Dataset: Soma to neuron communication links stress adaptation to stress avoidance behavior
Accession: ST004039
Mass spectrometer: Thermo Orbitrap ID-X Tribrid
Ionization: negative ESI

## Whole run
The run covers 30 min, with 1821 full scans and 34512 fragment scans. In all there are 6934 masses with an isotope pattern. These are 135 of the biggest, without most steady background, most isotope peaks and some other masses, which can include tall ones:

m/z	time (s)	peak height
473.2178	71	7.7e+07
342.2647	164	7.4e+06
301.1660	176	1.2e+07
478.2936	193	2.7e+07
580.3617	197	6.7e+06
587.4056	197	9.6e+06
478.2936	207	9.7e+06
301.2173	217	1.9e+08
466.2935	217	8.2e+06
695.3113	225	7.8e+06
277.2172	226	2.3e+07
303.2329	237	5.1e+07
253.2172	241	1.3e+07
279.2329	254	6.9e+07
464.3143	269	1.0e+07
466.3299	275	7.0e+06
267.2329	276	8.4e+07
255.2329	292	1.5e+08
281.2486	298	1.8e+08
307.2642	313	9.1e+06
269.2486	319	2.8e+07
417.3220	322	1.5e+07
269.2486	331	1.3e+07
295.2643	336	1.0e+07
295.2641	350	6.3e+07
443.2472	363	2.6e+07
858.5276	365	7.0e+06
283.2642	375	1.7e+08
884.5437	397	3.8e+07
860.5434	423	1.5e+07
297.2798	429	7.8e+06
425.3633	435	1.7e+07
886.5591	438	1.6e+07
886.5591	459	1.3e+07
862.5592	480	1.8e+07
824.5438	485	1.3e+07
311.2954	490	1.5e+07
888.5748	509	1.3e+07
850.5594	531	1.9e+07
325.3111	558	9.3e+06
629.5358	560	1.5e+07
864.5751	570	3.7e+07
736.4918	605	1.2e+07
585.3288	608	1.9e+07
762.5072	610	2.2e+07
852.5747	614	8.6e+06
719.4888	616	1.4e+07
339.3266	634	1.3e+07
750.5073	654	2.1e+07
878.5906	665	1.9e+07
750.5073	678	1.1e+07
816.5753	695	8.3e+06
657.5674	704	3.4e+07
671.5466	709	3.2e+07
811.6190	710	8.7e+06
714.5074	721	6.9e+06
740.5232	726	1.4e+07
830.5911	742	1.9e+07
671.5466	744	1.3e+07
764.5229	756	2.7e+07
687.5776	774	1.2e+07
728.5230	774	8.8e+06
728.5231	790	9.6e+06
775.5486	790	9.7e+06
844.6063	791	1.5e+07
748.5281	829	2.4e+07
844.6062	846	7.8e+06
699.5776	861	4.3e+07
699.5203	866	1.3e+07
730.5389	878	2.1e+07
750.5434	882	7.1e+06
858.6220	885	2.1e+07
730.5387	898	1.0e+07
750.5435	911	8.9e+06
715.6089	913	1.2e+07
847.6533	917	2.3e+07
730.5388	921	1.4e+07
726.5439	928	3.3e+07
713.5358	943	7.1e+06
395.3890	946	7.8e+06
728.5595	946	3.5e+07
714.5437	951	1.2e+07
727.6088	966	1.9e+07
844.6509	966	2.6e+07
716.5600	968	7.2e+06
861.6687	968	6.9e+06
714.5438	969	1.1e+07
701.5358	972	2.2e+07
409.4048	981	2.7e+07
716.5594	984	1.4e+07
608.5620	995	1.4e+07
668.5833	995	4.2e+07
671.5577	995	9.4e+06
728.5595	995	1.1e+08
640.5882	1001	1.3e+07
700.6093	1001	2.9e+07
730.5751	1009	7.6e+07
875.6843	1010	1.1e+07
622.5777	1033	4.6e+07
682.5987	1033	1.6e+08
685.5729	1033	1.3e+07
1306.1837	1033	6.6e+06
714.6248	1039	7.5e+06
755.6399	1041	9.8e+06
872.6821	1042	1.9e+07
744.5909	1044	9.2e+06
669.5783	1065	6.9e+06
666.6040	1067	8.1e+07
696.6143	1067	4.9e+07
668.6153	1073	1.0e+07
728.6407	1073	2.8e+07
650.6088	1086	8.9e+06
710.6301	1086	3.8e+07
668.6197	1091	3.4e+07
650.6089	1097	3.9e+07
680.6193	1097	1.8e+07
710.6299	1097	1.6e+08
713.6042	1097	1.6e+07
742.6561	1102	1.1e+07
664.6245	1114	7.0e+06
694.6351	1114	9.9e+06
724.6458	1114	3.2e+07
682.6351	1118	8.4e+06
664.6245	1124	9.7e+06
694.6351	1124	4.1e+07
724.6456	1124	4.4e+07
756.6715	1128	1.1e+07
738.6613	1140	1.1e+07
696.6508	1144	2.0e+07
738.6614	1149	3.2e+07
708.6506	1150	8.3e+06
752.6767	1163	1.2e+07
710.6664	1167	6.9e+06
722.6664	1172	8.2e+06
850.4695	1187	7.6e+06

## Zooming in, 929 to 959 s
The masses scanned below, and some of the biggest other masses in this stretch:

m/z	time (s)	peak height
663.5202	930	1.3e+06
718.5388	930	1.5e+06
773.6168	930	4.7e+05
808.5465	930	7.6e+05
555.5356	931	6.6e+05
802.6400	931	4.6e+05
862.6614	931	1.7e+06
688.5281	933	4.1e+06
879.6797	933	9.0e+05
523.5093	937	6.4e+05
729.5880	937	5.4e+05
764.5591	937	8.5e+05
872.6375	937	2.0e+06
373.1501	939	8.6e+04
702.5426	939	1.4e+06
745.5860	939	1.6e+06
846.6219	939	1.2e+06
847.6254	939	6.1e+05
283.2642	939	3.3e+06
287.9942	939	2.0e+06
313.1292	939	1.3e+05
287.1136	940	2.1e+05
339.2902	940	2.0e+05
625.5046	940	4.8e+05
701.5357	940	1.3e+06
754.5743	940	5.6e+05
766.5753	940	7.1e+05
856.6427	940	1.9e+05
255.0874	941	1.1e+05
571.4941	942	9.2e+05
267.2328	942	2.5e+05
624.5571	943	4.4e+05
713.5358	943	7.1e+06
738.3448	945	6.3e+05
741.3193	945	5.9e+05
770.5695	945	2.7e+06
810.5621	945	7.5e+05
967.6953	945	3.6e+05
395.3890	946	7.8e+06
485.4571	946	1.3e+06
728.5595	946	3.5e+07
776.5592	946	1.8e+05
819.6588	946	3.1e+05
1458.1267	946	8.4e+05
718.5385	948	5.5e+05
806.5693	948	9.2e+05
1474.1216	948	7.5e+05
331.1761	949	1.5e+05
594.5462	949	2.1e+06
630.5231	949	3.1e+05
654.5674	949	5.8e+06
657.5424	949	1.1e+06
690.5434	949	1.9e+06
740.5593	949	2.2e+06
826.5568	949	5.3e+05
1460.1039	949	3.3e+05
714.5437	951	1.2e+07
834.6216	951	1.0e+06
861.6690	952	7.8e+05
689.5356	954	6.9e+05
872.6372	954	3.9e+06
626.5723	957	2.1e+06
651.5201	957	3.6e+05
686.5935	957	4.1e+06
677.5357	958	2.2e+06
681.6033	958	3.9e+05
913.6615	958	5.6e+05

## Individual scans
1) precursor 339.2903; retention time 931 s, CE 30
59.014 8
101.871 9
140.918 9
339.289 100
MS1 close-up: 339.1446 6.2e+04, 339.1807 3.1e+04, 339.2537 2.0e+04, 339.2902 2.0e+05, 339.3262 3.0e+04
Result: Ion formula probably C21H39O3-. This scan alone may not settle the call.

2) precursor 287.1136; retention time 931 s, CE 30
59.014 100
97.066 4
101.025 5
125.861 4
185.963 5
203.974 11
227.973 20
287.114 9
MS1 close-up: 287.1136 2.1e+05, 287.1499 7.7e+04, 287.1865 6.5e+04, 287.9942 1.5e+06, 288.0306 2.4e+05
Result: Ion formula probably C13H19O7-. Confidence 0.56. The spectrum may be mixed.
Peak assignments:
- m/z 287.114 precursor
- m/z 101.025 C4H5O3- (loss of C9H14O4)
- m/z 97.066 C6H9O- (loss of C7H10O6)
- m/z 59.014 C2H3O2-

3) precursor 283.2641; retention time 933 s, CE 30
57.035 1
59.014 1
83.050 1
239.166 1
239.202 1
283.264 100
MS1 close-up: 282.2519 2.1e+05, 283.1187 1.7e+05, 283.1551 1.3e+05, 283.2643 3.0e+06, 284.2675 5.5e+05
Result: C18H35O2-; most likely C18H36O2 as [M-H]-. No structure assigned. Confidence 0.96. Class: Fatty Acyls.
Peak assignments:
- m/z 283.264 precursor
- m/z 239.202 C15H27O2- (loss of C3H8)
- m/z 83.050 C5H7O-
- m/z 59.014 C2H3O2-
- m/z 57.035 C3H5O-

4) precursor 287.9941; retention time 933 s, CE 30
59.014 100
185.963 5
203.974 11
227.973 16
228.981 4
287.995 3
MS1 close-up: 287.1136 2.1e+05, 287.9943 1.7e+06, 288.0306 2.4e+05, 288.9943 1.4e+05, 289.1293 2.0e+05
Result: Mass differences fit C2H4O2 to 227.973. Candidate ion formulas, none certain: C8H8N3O5P2-, score 0.64; C6H11NO8PS-, score 0.30. Top candidate: [M-H]- of C8H9N3O5P2. Under C8H8N3O5P2-: fragments: 227.973 C6H4N3O3P2-, 203.974 C4H4N3O3P2-, 59.014 C2H3O2-. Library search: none.

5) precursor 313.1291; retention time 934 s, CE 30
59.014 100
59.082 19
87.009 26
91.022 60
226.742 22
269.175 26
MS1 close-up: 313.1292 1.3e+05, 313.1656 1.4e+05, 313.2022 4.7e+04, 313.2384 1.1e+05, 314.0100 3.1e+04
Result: Ion formula probably C15H21O7-. This scan alone may not settle the call. The spectrum may be mixed.

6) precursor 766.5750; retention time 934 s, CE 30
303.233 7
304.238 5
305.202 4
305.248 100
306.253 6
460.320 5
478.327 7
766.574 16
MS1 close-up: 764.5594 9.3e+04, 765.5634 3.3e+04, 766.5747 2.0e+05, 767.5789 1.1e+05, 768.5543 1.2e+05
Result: C44H81NO7P-; most likely C44H82NO7P as [M-H]-. No structure assigned. Confidence 0.97.
Peak assignments:
- m/z 766.574 precursor
- m/z 460.320 C24H47NO5P-
- m/z 305.248 C20H33O2-
- m/z 303.233 C20H31O2-

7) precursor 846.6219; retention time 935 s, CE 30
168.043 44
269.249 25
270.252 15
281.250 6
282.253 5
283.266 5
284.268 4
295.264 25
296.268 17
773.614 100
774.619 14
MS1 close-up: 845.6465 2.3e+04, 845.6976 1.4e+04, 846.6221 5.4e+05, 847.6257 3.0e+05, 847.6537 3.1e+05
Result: The ion is C46H89NO10P-.

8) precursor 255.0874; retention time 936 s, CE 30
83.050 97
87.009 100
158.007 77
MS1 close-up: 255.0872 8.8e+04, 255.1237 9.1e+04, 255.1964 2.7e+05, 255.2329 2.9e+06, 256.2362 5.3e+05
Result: Ion formula probably C12H15O6-. Confidence 0.79. The spectrum may be mixed.
Peak assignments:
- m/z 87.009 C3H3O3- (loss of C9H12O3)
- m/z 83.050 C5H7O- (loss of C7H8O5)

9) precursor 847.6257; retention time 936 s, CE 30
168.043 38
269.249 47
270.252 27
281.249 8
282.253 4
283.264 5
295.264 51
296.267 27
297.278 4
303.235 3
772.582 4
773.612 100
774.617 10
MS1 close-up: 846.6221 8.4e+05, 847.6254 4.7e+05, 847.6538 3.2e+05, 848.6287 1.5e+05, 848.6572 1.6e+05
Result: Ion formula probably C46H89NO10P-. What was isolated is the M+1 isotope of that ion.

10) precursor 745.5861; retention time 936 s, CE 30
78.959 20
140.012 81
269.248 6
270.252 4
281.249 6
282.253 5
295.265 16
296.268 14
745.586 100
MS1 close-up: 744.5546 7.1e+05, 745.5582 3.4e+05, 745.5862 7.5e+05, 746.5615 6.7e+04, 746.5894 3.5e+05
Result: Lipid PE-Cer 39:1;O3 (C41H83N2O7P, [M-H]-); chains and positions are not fixed. Confidence 0.95.
Peak assignments:
- m/z 745.586 precursor
- m/z 295.265 C19H35O2-
- m/z 281.249 C18H33O2-
- m/z 269.248 C17H33O2-
- m/z 140.012 C2H7NO4P-
- m/z 78.959 O3P-

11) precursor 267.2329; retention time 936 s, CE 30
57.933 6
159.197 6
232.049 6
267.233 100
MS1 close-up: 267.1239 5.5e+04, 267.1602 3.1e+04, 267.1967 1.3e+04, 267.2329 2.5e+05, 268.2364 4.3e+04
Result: Ion formula probably C17H31O2-. This scan alone may not settle the call.

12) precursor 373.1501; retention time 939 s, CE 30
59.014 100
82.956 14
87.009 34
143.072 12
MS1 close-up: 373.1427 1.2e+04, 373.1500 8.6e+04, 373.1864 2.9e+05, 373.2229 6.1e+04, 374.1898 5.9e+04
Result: The ion is C17H25O9-. Confidence 0.96.
Peak assignments:
- m/z 87.009 C3H3O3-
- m/z 59.014 C2H3O2-

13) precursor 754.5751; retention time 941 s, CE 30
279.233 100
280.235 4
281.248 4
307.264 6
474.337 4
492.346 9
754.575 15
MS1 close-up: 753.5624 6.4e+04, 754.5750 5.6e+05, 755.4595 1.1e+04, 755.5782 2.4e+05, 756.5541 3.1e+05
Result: C43H81NO7P-; most likely C43H82NO7P as [M-H]-. No structure assigned. Confidence 0.99.
Peak assignments:
- m/z 754.575 precursor
- m/z 492.346 C25H51NO6P-
- m/z 307.264 C20H35O2-
- m/z 281.248 C18H33O2-
- m/z 279.233 C18H31O2-

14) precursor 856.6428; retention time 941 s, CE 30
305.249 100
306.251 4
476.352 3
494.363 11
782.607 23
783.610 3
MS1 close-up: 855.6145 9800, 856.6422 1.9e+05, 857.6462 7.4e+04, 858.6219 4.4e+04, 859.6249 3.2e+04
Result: C48H91NO9P-; most likely C46H88NO7P as [M+CH3COO]-. No structure assigned. Confidence 0.98.
Peak assignments:
- m/z 782.607 C45H85NO7P- (loss of C3H6O2)
- m/z 494.363 C25H53NO6P-
- m/z 305.249 C20H33O2-

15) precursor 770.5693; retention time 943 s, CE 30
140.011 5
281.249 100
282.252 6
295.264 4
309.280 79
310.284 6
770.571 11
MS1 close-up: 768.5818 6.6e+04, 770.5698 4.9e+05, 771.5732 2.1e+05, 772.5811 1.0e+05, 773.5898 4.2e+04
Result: Lipid: PE 18:1_20:1 (C43H82NO8P, [M-H]-).
Peak assignments:
- m/z 770.571 precursor
- m/z 309.280 C20H37O2-
- m/z 281.249 C18H33O2-
- m/z 140.011 C2H7NO4P-

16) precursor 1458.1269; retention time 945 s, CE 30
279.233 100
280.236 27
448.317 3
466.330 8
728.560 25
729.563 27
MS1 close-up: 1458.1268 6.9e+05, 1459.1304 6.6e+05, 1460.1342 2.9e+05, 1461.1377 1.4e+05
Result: The ion is C82H159N2O14P2-. Confidence 0.98. Class: Glycerophospholipids. This ion alone may not settle the call.
Peak assignments:
- m/z 466.330 C23H49NO6P-
- m/z 279.233 C18H31O2-

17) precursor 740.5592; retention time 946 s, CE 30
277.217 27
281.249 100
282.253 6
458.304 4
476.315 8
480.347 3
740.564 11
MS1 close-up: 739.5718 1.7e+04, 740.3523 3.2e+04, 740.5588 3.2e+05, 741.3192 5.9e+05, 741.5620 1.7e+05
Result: Ion formula probably C42H79NO7P-.
Peak assignments:
- m/z 740.564 precursor
- m/z 476.315 C24H47NO6P-
- m/z 281.249 C18H33O2-
- m/z 277.217 C18H29O2-

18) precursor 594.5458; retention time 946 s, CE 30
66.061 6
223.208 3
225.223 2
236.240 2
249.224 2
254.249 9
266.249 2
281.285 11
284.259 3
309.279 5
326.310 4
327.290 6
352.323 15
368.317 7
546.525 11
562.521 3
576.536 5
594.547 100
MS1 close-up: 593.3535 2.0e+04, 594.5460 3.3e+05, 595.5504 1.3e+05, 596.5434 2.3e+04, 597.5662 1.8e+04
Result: The ion is C37H72NO4-. Confidence 1.00.
Peak assignments:
- m/z 594.547 precursor
- m/z 576.536 C37H70NO3- (loss of H2O)
- m/z 562.521 C36H68NO3- (loss of CH4O)
- m/z 546.525 C36H68NO2- (loss of CH4O2)
- m/z 368.317 C22H42NO3-
- m/z 352.323 C22H42NO2-
- m/z 327.290 C20H39O3-
- m/z 284.259 C17H34NO2-
- m/z 281.285 C19H37O-
- m/z 266.249 C17H32NO-
- m/z 254.249 C16H32NO-
- m/z 225.223 C15H29O-
- m/z 223.208 C15H27O-

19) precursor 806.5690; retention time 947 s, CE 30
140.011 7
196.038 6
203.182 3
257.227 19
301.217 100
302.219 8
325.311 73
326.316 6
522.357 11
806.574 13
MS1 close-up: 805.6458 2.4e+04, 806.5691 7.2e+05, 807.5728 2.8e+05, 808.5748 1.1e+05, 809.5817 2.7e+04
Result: Lipid: PE 20:5_21:0 (C46H82NO8P, [M-H]-).
Peak assignments:
- m/z 806.574 precursor
- m/z 522.357 C26H53NO7P-
- m/z 325.311 C21H41O2-
- m/z 301.217 C20H29O2-
- m/z 257.227 C19H29-
- m/z 196.038 C5H11NO5P-
- m/z 140.011 C2H7NO4P-

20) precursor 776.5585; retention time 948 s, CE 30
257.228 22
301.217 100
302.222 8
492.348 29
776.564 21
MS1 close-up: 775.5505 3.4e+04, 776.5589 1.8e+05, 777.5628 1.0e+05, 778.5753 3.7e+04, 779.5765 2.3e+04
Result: C45H79NO7P-; most likely C45H80NO7P as [M-H]-. No structure assigned. Confidence 0.99. Class: Glycerophospholipids.
Peak assignments:
- m/z 776.564 precursor
- m/z 301.217 C20H29O2-
- m/z 257.228 C19H29-

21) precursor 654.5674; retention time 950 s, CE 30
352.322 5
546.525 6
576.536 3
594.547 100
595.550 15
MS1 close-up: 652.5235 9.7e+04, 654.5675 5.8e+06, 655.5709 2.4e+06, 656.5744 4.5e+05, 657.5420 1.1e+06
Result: The ion is C39H76NO6-. Confidence 0.99.
Peak assignments:
- m/z 594.547 C37H72NO4- (loss of C2H4O2)
- m/z 546.525 C36H68NO2- (loss of C3H8O4)
- m/z 352.322 C22H42NO2-

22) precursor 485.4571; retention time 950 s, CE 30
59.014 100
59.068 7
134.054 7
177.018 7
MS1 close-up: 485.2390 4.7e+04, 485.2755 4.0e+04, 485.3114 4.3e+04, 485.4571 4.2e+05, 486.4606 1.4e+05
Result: The ion is C30H61O4-. Confidence 0.91.
Peak assignments:
- m/z 59.014 C2H3O2-

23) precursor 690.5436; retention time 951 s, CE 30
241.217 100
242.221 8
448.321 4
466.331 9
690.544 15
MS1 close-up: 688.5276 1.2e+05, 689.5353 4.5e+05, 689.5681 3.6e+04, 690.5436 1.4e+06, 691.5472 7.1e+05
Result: The ion is C38H77NO7P-. Confidence 1.00. Class: Glycerophospholipids.
Peak assignments:
- m/z 690.544 precursor
- m/z 466.331 C23H49NO6P-
- m/z 448.321 C23H47NO5P-
- m/z 241.217 C15H29O2-

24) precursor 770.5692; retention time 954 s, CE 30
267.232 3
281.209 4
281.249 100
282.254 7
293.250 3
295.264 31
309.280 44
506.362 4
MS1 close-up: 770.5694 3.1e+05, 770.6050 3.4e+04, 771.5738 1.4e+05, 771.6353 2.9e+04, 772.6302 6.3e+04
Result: [M-H]- of PE 38:2, C43H82NO8P (rule-based lipid annotation). Only the total of carbons and double bonds is known.
Peak assignments:
- m/z 309.280 C20H37O2-
- m/z 295.264 C19H35O2-
- m/z 281.249 C18H33O2-

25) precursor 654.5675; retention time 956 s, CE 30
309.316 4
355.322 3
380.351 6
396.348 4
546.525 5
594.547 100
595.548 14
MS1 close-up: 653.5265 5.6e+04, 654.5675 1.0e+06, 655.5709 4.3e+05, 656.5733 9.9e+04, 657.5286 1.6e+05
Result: The ion is C39H76NO6-. Confidence 0.99.
Peak assignments:
- m/z 594.547 C37H72NO4- (loss of C2H4O2)
- m/z 546.525 C36H68NO2- (loss of C3H8O4)
- m/z 309.316 C21H41O-

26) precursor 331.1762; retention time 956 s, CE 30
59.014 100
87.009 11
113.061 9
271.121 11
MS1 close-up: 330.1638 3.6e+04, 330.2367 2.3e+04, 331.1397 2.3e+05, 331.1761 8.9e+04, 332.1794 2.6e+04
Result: The ion is C16H27O7-. Confidence 0.98.
Peak assignments:
- m/z 113.061 C6H9O2-
- m/z 87.009 C3H3O3-
- m/z 59.014 C2H3O2-

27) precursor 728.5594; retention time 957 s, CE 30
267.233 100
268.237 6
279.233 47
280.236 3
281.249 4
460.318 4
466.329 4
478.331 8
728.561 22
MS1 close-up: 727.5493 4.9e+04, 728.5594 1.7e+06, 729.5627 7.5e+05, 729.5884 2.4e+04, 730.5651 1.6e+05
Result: C41H79NO7P-; most likely C41H80NO7P as [M-H]-. No structure assigned. Confidence 0.99. Class: Glycerophospholipids.
Peak assignments:
- m/z 728.561 precursor
- m/z 478.331 C24H49NO6P-
- m/z 281.249 C18H33O2-
- m/z 279.233 C18H31O2-
- m/z 267.233 C17H31O2-

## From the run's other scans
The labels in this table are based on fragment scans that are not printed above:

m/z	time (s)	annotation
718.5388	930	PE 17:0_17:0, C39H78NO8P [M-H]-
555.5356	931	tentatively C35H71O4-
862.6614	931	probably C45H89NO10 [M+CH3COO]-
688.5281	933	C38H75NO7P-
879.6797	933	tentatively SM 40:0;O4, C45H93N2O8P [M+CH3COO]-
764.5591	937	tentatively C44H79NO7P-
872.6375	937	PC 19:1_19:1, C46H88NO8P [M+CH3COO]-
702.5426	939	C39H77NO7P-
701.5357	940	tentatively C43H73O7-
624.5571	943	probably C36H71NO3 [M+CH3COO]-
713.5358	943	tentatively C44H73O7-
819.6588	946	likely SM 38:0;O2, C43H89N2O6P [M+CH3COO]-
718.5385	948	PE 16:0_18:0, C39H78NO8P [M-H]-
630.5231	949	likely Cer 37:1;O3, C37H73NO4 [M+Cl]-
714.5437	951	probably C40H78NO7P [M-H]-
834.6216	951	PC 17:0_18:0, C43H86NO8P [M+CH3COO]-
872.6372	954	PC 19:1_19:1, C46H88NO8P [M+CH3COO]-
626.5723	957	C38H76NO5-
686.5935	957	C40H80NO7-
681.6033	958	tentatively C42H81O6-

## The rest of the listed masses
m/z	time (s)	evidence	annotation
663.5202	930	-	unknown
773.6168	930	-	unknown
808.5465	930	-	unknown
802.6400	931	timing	probably [M-H]- of the molecule that gives 862.6614 (C45H89NO10)
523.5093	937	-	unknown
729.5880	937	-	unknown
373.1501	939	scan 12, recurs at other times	C17H25O9- (perhaps background, or a peak's tail)
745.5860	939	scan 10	PE-Cer 39:1;O3, C41H83N2O7P [M-H]-
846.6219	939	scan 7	probably C46H89NO10P-
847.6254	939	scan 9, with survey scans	probably an isotope peak of 846.6219
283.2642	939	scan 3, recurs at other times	probably C18H36O2 [M-H]- (perhaps background, or a peak's tail)
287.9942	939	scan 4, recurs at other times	unknown (perhaps background, or a peak's tail)
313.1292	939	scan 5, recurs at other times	tentatively C15H21O7- (the spectrum may be mixed) (perhaps background, or a peak's tail)
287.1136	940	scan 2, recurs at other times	tentatively C13H19O7- (the spectrum may be mixed) (perhaps background, or a peak's tail)
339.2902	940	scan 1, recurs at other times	tentatively C21H39O3- (perhaps background, or a peak's tail)
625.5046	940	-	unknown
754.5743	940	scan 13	probably C43H82NO7P [M-H]-
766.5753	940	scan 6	probably C44H82NO7P [M-H]-
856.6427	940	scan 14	probably C46H88NO7P [M+CH3COO]-
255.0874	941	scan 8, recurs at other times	tentatively C12H15O6- (the spectrum may be mixed) (perhaps background, or a peak's tail)
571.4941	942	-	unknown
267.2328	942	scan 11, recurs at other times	tentatively C17H31O2- (perhaps background, or a peak's tail)
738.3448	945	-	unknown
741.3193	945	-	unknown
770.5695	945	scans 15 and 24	PE 18:1_20:1, C43H82NO8P [M-H]-
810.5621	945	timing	probably [M-H+CH3COONa]- of the molecule that gives 728.5595 (C41H80NO7P)
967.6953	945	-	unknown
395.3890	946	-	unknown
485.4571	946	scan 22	C30H61O4-
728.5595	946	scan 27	probably C41H80NO7P [M-H]-
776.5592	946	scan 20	probably C45H80NO7P [M-H]-
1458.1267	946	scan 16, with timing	probably [2M-H]- of the molecule that gives 728.5595 (C41H80NO7P)
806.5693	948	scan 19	PE 20:5_21:0, C46H82NO8P [M-H]-
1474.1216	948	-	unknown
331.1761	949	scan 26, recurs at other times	C16H27O7- (perhaps background, or a peak's tail)
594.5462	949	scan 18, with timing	probably [M-H]- of the molecule that gives 630.5231 (likely Cer 37:1;O3)
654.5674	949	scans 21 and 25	C39H76NO6-
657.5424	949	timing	probably [M+NO3]- of the molecule that gives 630.5231 (likely Cer 37:1;O3)
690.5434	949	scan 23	C38H77NO7P-
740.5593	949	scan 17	tentatively C42H79NO7P-
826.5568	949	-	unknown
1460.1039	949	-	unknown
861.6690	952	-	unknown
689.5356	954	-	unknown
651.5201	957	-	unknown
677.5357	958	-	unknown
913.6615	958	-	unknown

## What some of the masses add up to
- At 931 s, 2 masses probably come from one molecule, C45H89NO10: 862.6614 [M+CH3COO]- and 802.6400 [M-H]-.
- At 946 s, 3 masses probably come from one molecule, C41H80NO7P: 728.5595 [M-H]-, 810.5621 [M-H+CH3COONa]- and 1458.1267 [2M-H]-.
- At 949 s, 3 masses probably come from one molecule, likely Cer 37:1;O3 (C37H73NO4): 630.5231 [M+Cl]-, 594.5462 [M-H]- and 657.5424 [M+NO3]-.